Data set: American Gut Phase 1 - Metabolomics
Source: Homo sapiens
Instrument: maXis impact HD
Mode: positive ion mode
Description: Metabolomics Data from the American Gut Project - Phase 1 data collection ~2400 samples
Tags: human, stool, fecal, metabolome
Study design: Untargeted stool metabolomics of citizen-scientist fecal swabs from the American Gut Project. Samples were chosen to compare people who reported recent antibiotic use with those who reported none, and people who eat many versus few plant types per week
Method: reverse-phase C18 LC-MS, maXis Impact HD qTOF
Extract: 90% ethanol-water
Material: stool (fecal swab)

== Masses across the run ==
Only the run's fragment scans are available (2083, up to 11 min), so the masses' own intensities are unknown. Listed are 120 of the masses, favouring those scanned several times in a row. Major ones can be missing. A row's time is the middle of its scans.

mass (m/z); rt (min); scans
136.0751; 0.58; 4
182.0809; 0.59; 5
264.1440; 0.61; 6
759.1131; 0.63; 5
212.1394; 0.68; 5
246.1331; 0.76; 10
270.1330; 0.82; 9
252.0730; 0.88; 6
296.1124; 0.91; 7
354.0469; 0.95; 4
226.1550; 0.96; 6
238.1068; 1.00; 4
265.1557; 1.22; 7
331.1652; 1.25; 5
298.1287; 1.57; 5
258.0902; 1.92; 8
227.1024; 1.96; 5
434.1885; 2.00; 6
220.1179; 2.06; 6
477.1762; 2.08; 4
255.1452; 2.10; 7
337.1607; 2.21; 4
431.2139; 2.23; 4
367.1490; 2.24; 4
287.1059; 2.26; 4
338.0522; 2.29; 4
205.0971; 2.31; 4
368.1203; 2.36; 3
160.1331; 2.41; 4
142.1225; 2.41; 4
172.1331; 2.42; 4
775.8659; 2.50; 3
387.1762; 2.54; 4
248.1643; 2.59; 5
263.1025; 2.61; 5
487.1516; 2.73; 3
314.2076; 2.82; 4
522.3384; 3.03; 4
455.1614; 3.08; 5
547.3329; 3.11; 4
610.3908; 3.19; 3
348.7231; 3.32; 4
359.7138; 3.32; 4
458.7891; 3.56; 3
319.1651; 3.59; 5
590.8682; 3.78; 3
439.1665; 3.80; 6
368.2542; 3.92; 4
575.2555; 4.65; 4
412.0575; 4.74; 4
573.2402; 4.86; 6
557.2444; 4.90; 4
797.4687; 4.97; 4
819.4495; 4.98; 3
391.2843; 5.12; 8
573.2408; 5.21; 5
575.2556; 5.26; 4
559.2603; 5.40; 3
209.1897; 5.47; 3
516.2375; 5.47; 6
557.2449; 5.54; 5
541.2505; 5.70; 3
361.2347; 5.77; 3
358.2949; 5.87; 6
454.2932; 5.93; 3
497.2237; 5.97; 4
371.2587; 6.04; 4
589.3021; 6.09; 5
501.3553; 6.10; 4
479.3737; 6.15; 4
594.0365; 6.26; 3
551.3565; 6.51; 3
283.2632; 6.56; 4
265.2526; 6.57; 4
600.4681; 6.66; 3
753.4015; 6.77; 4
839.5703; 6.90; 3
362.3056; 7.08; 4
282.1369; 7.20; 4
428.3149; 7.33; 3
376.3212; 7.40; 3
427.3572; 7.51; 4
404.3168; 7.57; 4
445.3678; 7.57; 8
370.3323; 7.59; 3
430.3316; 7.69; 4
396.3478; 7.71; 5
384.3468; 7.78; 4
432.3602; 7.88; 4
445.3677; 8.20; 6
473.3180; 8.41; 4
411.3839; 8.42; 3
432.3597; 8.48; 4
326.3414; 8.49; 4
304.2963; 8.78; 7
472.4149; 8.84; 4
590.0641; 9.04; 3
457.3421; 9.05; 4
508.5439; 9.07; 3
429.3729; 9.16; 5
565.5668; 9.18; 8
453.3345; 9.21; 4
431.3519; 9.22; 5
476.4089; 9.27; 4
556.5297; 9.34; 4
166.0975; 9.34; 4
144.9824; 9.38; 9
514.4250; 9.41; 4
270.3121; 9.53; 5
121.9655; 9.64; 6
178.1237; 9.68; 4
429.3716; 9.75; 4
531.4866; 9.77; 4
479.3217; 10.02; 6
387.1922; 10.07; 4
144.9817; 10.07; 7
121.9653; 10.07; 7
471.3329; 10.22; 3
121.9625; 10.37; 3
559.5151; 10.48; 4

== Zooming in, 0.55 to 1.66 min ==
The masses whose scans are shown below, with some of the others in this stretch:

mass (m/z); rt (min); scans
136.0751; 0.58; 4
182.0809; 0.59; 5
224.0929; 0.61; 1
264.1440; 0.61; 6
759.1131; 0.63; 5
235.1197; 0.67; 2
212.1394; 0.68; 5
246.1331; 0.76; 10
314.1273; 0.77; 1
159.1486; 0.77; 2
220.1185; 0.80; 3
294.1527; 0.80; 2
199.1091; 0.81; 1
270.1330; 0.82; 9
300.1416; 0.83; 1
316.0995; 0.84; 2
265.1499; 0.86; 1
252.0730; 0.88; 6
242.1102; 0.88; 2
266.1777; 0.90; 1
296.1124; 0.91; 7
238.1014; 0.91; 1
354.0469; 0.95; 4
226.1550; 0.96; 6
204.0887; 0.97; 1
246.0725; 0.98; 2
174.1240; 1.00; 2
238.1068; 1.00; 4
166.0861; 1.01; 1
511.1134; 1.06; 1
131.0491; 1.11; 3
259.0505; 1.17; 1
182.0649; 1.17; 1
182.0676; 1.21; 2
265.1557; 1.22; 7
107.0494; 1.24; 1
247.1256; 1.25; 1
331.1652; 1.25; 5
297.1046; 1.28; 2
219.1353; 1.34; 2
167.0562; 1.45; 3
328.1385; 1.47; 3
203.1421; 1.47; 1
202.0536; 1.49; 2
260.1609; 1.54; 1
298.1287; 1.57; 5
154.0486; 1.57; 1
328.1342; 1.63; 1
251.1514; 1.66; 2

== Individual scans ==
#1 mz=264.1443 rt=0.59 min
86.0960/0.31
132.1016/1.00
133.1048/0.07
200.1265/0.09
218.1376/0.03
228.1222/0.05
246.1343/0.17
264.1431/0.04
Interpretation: Likely formula C11H21NO6 ([M+H]+, ion C11H22NO6+). Likely class: Carboxylic acids and derivatives.
Assigned peaks:
  m/z 264.1431 precursor
  m/z 228.1222 C11H18NO4+ (2 H2O lost)
  m/z 132.1016 C6H14NO2+
  m/z 86.0960 C5H12N+
Candidates for C11H21NO6 [M+H]+, with the chance of each:
  CC(C)CC(NCC(=O)C(O)C(O)CO)C(=O)O 8%
  CC(C)CC(NC1OC(CO)C(O)C1O)C(=O)O (in silico) 3%
  CC(C)CC(NC(=O)CC(O)C(O)CO)C(=O)O (in silico) 3%
  other 86%

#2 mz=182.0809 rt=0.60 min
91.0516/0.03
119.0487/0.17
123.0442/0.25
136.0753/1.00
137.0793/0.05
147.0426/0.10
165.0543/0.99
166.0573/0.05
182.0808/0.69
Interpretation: Neutral formula C9H11NO3 ([M+H]+); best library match Tyrosine, SMILES C(N)(Cc1ccc(O)cc1)C(=O)O. (Organic acids and derivatives > Carboxylic acids and derivatives).
Assigned peaks:
  m/z 182.0808 precursor
  m/z 165.0543 C9H9O3+ (NH3 lost)
  m/z 136.0753 C8H10NO+ (CH2O2 lost)
  m/z 123.0442 C7H7O2+ (C2H5NO lost)
  m/z 119.0487 C8H7O+ (CH5NO2 lost)

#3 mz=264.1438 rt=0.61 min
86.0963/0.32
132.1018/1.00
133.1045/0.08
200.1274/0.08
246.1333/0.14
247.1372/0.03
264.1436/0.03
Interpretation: Likely formula C11H21NO6 ([M+H]+, ion C11H22NO6+). Likely class: Carboxylic acids and derivatives.
Assigned peaks:
  m/z 264.1436 precursor
  m/z 246.1333 C11H20NO5+ (H2O lost)
  m/z 200.1274 C10H18NO3+ (CH2O2 + H2O lost)
  m/z 132.1018 C6H14NO2+
  m/z 86.0963 C5H12N+
Candidates for C11H21NO6 [M+H]+, with the chance of each:
  CC(C)CC(NCC(=O)C(O)C(O)CO)C(=O)O 8%
  CC(C)CC(NC1OC(CO)C(O)C1O)C(=O)O (in silico) 3%
  CC(C)CC(NC(=O)CC(O)C(O)CO)C(=O)O (in silico) 3%
  other 86%

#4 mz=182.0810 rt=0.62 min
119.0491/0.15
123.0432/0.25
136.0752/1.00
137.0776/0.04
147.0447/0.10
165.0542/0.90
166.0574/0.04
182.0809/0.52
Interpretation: Neutral formula C9H11NO3 ([M+H]+); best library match Tyrosine, SMILES NC(Cc1ccc(O)cc1)C(=O)O. Class: Carboxylic acids and derivatives.
Assigned peaks:
  m/z 182.0809 precursor
  m/z 165.0542 C9H9O3+ (NH3 lost)
  m/z 147.0447 C9H7O2+ (H2O + NH3 lost)
  m/z 136.0752 C8H10NO+ (CH2O2 lost)
  m/z 123.0432 C7H7O2+ (C2H5NO lost)
  m/z 119.0491 C8H7O+ (CH5NO2 lost)

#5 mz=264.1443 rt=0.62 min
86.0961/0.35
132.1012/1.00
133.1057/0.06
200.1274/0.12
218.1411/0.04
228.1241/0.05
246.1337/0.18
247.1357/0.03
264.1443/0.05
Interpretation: Likely formula C11H21NO6 ([M+H]+, ion C11H22NO6+). Likely class: Carboxylic acids and derivatives.
Assigned peaks:
  m/z 264.1443 precursor
  m/z 246.1337 C11H20NO5+ (H2O lost)
  m/z 200.1274 C10H18NO3+ (CH2O2 + H2O lost)
  m/z 132.1012 C6H14NO2+
  m/z 86.0961 C5H12N+
Candidates for C11H21NO6 [M+H]+, with the chance of each:
  CC(C)CC(NCC(=O)C(O)C(O)CO)C(=O)O 8%
  CC(C)CC(NC1OC(CO)C(O)C1O)C(=O)O (in silico) 3%
  CC(C)CC(NC(=O)CC(O)C(O)CO)C(=O)O (in silico) 3%
  other 86%

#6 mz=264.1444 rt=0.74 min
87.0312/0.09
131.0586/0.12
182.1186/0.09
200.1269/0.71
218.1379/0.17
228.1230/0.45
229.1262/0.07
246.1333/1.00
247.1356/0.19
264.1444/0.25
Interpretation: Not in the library, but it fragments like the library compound (CC(C)CC(NC(C=O)C(O)C(O)C(O)CO)C(=O)O) offset by -30.0106 = -CH2O. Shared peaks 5, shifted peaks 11. Likely C11H21NO6, observed as [M+H]+. Treat the relationship as a lead only.
Assigned peaks:
  m/z 264.1444 precursor
  m/z 246.1333 C11H20NO5+ (H2O lost)
  m/z 228.1230 C11H18NO4+ (2 H2O lost)
  m/z 218.1379 C10H20NO4+ (CH2O2 lost)
  m/z 200.1269 C10H18NO3+ (CH2O2 + H2O lost)

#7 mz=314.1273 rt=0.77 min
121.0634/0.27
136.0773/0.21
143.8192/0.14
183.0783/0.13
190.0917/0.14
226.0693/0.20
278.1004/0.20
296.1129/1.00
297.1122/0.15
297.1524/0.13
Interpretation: No formula scored well. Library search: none.

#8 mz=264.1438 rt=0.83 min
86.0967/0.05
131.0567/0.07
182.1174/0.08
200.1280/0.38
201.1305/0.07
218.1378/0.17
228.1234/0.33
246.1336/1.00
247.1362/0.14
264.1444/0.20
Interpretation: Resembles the [M+H]+ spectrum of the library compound (CC(C)CC(NC(C=O)C(O)C(O)C(O)CO)C(=O)O, m/z 294.1547); the precursor differs by -CH2O. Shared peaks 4, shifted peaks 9. That gives C11H21NO6 ([M+H]+). Treat the relationship as a lead only.
Assigned peaks:
  m/z 264.1444 precursor
  m/z 246.1336 C11H20NO5+ (H2O lost)
  m/z 228.1234 C11H18NO4+ (2 H2O lost)
  m/z 218.1378 C10H20NO4+ (CH2O2 lost)
  m/z 200.1280 C10H18NO3+ (CH2O2 + H2O lost)
  m/z 182.1174 C10H16NO2+
  m/z 86.0967 C5H12N+

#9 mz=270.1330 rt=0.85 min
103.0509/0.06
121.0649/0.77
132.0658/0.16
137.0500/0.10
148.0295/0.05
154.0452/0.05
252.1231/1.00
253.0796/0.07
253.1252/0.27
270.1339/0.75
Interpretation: Likely formula C13H19NO5 ([M+H]+, ion C13H20NO5+).
Assigned peaks:
  m/z 270.1339 precursor
  m/z 252.1231 C13H18NO4+ (H2O lost)
  m/z 132.0658 C5H10NO3+
  m/z 121.0649 C8H9O+

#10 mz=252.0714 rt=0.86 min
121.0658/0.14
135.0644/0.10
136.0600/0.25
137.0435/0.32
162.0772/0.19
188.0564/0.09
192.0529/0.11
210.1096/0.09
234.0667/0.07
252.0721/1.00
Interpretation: Tentative composition C9H10N5O4+. This scan alone may not settle the call.

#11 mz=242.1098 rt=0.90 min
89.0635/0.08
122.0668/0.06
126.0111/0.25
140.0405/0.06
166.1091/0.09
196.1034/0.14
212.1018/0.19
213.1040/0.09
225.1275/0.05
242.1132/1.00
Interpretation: Losses from the precursor: CH2O2 to 196.1034. No formula scored well. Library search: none.

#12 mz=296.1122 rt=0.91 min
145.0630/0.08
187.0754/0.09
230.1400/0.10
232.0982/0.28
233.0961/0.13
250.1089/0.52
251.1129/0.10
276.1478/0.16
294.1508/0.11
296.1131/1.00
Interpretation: Tentative composition C14H18NO6+.

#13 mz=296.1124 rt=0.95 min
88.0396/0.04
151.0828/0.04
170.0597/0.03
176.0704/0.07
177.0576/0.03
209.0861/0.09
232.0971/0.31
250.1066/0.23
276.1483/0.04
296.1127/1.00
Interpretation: The ion is C14H18NO6+. Likely class: Carboxylic acids and derivatives.
Assigned peaks:
  m/z 296.1127 precursor
  m/z 250.1066 C13H16NO4+ (CH2O2 lost)
  m/z 232.0971 C13H14NO3+ (CH2O2 + H2O lost)
  m/z 177.0576 C13H7N+•
  m/z 176.0704 C10H10NO2+
  m/z 170.0597 C11H8NO+
  m/z 88.0396 C3H6NO2+
Candidates for C14H17NO6 [M+H]+, with the chance of each:
  2-[[(1R)-1-carboxy-2-phenylethyl]amino]pentanedioic acid, O=C(O)CCC(NC(Cc1ccccc1)C(=O)O)C(=O)O 14%
  O=C(O)CCC(C(=O)O)N1C(=O)C2C3CCC(C3)C2C1=O 3%
  other 83%

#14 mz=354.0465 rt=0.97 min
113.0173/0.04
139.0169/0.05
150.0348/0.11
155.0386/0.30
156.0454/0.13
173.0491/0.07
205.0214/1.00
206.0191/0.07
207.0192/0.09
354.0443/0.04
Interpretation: Tentatively Famotidine sulfoxide, NC(N)=Nc1nc(CS(=O)CCC(N)=NS(N)(=O)=O)cs1 (C8H15N7O3S3, [M+H]+). Likely class: Azoles.
Assigned peaks:
  m/z 354.0443 precursor
  m/z 205.0214 C5H9N4OS2+
  m/z 173.0491 C5H9N4OS+
  m/z 156.0454 C5H8N4S+•
  m/z 155.0386 C5H7N4S+
  m/z 139.0169 C2H7N2O3S+
Candidates for C8H15N7O3S3 [M+H]+, with the chance of each:
  Famotidine sulfoxide, NC(N)=Nc1nc(CS(=O)CCC(N)=NS(N)(=O)=O)cs1 70%
  other 30%

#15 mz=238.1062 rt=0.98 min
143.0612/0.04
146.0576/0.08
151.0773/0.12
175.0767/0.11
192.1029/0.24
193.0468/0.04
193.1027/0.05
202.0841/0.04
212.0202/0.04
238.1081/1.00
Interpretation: Losses from the precursor: 2 H2O to 202.0841. No formula scored well. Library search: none.

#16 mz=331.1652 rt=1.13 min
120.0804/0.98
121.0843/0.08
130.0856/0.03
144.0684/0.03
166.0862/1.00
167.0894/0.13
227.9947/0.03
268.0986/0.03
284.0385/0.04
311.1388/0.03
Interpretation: The ion is C18H23N2O4+. Likely class: Carboxylic acids and derivatives.
Assigned peaks:
  m/z 166.0862 C9H12NO2+
  m/z 120.0804 C8H10N+

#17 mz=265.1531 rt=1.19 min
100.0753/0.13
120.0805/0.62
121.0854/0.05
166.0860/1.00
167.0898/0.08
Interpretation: Tentatively 2-(5-aminopentanoylamino)-3-phenylpropanoic acid, NCCCCC(=O)NC(Cc1ccccc1)C(=O)O or a related isomer (C14H20N2O3, [M+H]+). Likely class: Carboxylic acids and derivatives.
Assigned peaks:
  m/z 166.0860 C9H12NO2+ (C5H9NO lost)
  m/z 120.0805 C8H10N+
  m/z 100.0753 C5H10NO+
Candidates for C14H20N2O3 [M+H]+, with the chance of each:
  2-(5-aminopentanoylamino)-3-phenylpropanoic acid, NCCCCC(=O)NC(Cc1ccccc1)C(=O)O 24%
  2-(4-aminopentanoylamino)-3-phenylpropanoic acid, CC(N)CCC(=O)NC(Cc1ccccc1)C(=O)O 11%
  2-[(4-amino-2-methylbutanoyl)amino]-3-phenylpropanoic acid, CC(CCN)C(=O)NC(Cc1ccccc1)C(=O)O 4%
  other 61%

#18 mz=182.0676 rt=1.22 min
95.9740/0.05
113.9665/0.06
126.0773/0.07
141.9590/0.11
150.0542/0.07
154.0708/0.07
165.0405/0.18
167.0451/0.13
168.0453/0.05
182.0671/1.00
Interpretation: Losses from the precursor: NH3 to 165.0405. Fragments with one fitting formula: 165.0405 C6H5N4O2+. No formula scored well. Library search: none.

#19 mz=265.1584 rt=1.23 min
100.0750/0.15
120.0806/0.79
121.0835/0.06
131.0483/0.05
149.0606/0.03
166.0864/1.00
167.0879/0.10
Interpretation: No formula scored well. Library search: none.

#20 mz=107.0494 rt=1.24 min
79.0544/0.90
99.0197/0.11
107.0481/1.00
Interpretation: Tentative composition C7H7O+. May be an in-source fragment.
Assigned peaks:
  m/z 107.0481 precursor
  m/z 79.0544 C6H7+ (CO lost)

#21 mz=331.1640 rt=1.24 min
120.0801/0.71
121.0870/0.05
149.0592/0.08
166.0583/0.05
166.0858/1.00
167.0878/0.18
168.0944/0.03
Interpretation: The ion is C18H23N2O4+. Likely class: Carboxylic acids and derivatives.
Assigned peaks:
  m/z 166.0858 C9H12NO2+
  m/z 149.0592 C9H9O2+
  m/z 120.0801 C8H10N+

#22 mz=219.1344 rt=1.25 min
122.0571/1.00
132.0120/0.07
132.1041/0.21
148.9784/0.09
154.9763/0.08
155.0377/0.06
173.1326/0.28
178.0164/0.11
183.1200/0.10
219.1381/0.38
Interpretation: Likely formula C9H18N2O4 ([M+H]+, ion C9H19N2O4+). Likely class: Carboxylic acids and derivatives. This scan alone may not settle the call.
Candidates for C9H18N2O4 [M+H]+, with the chance of each:
  Serylleucine, CC(C)CC(NC(=O)C(N)CO)C(=O)O 14%
  other 86%

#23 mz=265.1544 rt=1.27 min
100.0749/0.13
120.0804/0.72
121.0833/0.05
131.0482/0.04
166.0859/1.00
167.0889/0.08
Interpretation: Tentatively 2-(5-aminopentanoylamino)-3-phenylpropanoic acid, NCCCCC(=O)NC(Cc1ccccc1)C(=O)O or a related isomer (C14H20N2O3, [M+H]+). Likely class: Carboxylic acids and derivatives.
Assigned peaks:
  m/z 166.0859 C9H12NO2+ (C5H9NO lost)
  m/z 131.0482 C9H7O+
  m/z 120.0804 C8H10N+
  m/z 100.0749 C5H10NO+
Candidates for C14H20N2O3 [M+H]+, with the chance of each:
  2-(5-aminopentanoylamino)-3-phenylpropanoic acid, NCCCCC(=O)NC(Cc1ccccc1)C(=O)O 24%
  2-(4-aminopentanoylamino)-3-phenylpropanoic acid, CC(N)CCC(=O)NC(Cc1ccccc1)C(=O)O 11%
  2-[(4-amino-2-methylbutanoyl)amino]-3-phenylpropanoic acid, CC(CCN)C(=O)NC(Cc1ccccc1)C(=O)O 4%
  other 61%

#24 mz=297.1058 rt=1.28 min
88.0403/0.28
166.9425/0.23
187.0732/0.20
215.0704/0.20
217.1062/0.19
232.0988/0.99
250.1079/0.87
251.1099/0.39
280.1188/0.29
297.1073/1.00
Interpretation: No formula scored well. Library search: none.

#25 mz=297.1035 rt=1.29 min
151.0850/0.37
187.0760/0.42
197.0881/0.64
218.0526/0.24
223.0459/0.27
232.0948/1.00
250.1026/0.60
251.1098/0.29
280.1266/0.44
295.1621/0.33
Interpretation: No formula scored well. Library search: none.

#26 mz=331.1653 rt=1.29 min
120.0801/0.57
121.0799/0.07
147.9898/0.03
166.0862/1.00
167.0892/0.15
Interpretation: [2M+H]+ of C9H11NO2, probably Phenylalanine, NC(Cc1ccccc1)C(=O)O. Another ion of the same compound would help confirm this.
Assigned peaks:
  m/z 166.0862 C9H12NO2+
  m/z 120.0801 C8H10N+ phenylalanine immonium

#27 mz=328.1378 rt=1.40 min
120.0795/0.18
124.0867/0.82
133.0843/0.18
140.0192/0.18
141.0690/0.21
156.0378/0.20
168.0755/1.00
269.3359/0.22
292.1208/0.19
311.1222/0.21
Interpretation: Tentative composition C15H22NO7+. This scan alone may not settle the call.

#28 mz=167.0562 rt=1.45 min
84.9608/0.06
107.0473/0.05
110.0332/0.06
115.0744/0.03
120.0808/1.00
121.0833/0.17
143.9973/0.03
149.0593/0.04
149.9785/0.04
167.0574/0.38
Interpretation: Tentative composition C6H7N4O2+. The call may need more than this one scan. Much of the strong signal is not assigned to this ion.

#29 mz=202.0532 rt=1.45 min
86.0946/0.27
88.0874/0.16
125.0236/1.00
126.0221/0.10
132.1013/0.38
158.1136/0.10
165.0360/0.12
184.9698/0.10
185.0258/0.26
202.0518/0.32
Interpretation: Tentative composition C8H12NO3S+.
Assigned peaks:
  m/z 202.0518 precursor
  m/z 185.0258 C8H9O3S+ (NH3 lost)
  m/z 126.0221 C2H8NO3S+ (C6H4 lost)
  m/z 125.0236 C6H5O3+ (C2H7NS lost)

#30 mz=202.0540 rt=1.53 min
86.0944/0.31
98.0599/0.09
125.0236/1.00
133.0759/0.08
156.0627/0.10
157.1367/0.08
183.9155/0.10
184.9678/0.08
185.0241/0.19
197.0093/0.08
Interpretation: The ion is C8H12NO3S+. This scan alone may not settle the call.
Assigned peaks:
  m/z 125.0236 C6H5O3+ (C2H7NS lost)
  m/z 98.0599 C5H8NO+

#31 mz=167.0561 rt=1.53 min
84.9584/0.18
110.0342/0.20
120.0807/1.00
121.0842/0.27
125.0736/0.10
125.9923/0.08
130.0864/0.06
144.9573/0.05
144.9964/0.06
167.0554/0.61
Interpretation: Tentative composition C6H7N4O2+. The call may need more than this one scan. Much of the strong signal is not assigned to this ion.

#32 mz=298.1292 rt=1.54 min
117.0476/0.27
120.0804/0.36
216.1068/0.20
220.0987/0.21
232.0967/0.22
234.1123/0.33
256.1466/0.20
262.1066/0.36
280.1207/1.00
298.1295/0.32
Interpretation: Tentative composition C14H20NO6+.

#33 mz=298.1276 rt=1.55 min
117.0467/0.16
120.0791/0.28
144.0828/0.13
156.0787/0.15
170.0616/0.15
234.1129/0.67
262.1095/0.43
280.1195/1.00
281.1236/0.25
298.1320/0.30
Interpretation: The ion is C14H20NO6+. This scan alone may not settle the call.

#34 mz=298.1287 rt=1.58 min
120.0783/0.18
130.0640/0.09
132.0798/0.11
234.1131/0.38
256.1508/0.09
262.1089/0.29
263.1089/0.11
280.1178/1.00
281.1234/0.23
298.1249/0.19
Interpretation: The ion is C14H20NO6+.
Assigned peaks:
  m/z 298.1249 precursor
  m/z 280.1178 C14H18NO5+ (H2O lost)
  m/z 132.0798 C9H10N+
  m/z 130.0640 C9H8N+
Candidates for C14H19NO6 [M+H]+, with the chance of each:
  CC1=C(C(=O)O)C(CCCCC(=O)O)C(C(=O)O)=C(C)N1 10%
  other 90%

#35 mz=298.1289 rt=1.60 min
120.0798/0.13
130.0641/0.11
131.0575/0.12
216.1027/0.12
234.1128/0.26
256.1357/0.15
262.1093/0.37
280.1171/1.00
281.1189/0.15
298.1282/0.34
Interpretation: Tentative composition C14H20NO6+.
Assigned peaks:
  m/z 298.1282 precursor
  m/z 280.1171 C14H18NO5+ (H2O lost)
  m/z 234.1128 C13H16NO3+ (CH2O2 + H2O lost)
  m/z 130.0641 C9H8N+
  m/z 120.0798 C8H10N+

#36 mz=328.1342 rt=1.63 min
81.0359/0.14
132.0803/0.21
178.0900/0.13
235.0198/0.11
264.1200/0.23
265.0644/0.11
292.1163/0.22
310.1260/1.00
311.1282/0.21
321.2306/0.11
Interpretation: Fragments with one fitting formula: 132.0803 C9H10N+. No formula scored well. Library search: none.

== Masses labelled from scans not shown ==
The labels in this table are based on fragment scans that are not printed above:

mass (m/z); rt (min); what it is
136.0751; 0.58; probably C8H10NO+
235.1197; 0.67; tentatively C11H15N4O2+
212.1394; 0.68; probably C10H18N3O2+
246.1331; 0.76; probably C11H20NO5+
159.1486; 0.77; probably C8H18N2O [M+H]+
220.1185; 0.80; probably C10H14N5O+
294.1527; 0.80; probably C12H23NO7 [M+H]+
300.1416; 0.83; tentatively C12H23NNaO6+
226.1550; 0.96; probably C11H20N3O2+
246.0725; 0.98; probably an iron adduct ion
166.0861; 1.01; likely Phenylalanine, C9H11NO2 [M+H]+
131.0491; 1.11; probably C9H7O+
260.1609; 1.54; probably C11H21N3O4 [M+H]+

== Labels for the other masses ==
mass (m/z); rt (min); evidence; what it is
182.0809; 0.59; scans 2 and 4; putatively Tyrosine, C9H11NO3 [M+H]+
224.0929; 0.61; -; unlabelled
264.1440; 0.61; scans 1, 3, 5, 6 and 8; probably C11H21NO6 [M+H]+
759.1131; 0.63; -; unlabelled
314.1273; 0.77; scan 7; unlabelled
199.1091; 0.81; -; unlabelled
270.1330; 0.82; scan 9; probably C13H19NO5 [M+H]+
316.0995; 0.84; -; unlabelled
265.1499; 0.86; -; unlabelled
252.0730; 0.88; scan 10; tentatively C9H10N5O4+
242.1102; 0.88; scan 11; unlabelled
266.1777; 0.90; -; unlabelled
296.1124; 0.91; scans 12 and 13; tentatively C14H18NO6+
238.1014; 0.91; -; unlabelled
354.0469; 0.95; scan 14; tentatively Famotidine sulfoxide, C8H15N7O3S3 [M+H]+
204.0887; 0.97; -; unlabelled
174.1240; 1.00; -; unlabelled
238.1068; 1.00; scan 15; unlabelled
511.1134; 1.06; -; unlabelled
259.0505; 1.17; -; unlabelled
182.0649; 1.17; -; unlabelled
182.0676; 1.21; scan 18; unlabelled
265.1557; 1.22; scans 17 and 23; tentatively 2-(5-aminopentanoylamino)-3-phenylpropanoic acid or an isomer, C14H20N2O3 [M+H]+
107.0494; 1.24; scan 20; tentatively C7H7O+
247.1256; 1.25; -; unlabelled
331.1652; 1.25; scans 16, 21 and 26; likely Phenylalanine, C9H11NO2 [2M+H]+
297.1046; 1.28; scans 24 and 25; unlabelled
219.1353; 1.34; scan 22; probably C9H18N2O4 [M+H]+
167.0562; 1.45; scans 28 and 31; tentatively C6H7N4O2+ (the spectrum may be mixed)
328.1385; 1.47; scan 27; tentatively C15H22NO7+
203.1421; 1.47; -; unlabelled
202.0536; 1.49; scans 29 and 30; tentatively C8H12NO3S+
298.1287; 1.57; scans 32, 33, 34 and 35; tentatively C14H20NO6+
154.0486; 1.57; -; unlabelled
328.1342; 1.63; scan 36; unlabelled
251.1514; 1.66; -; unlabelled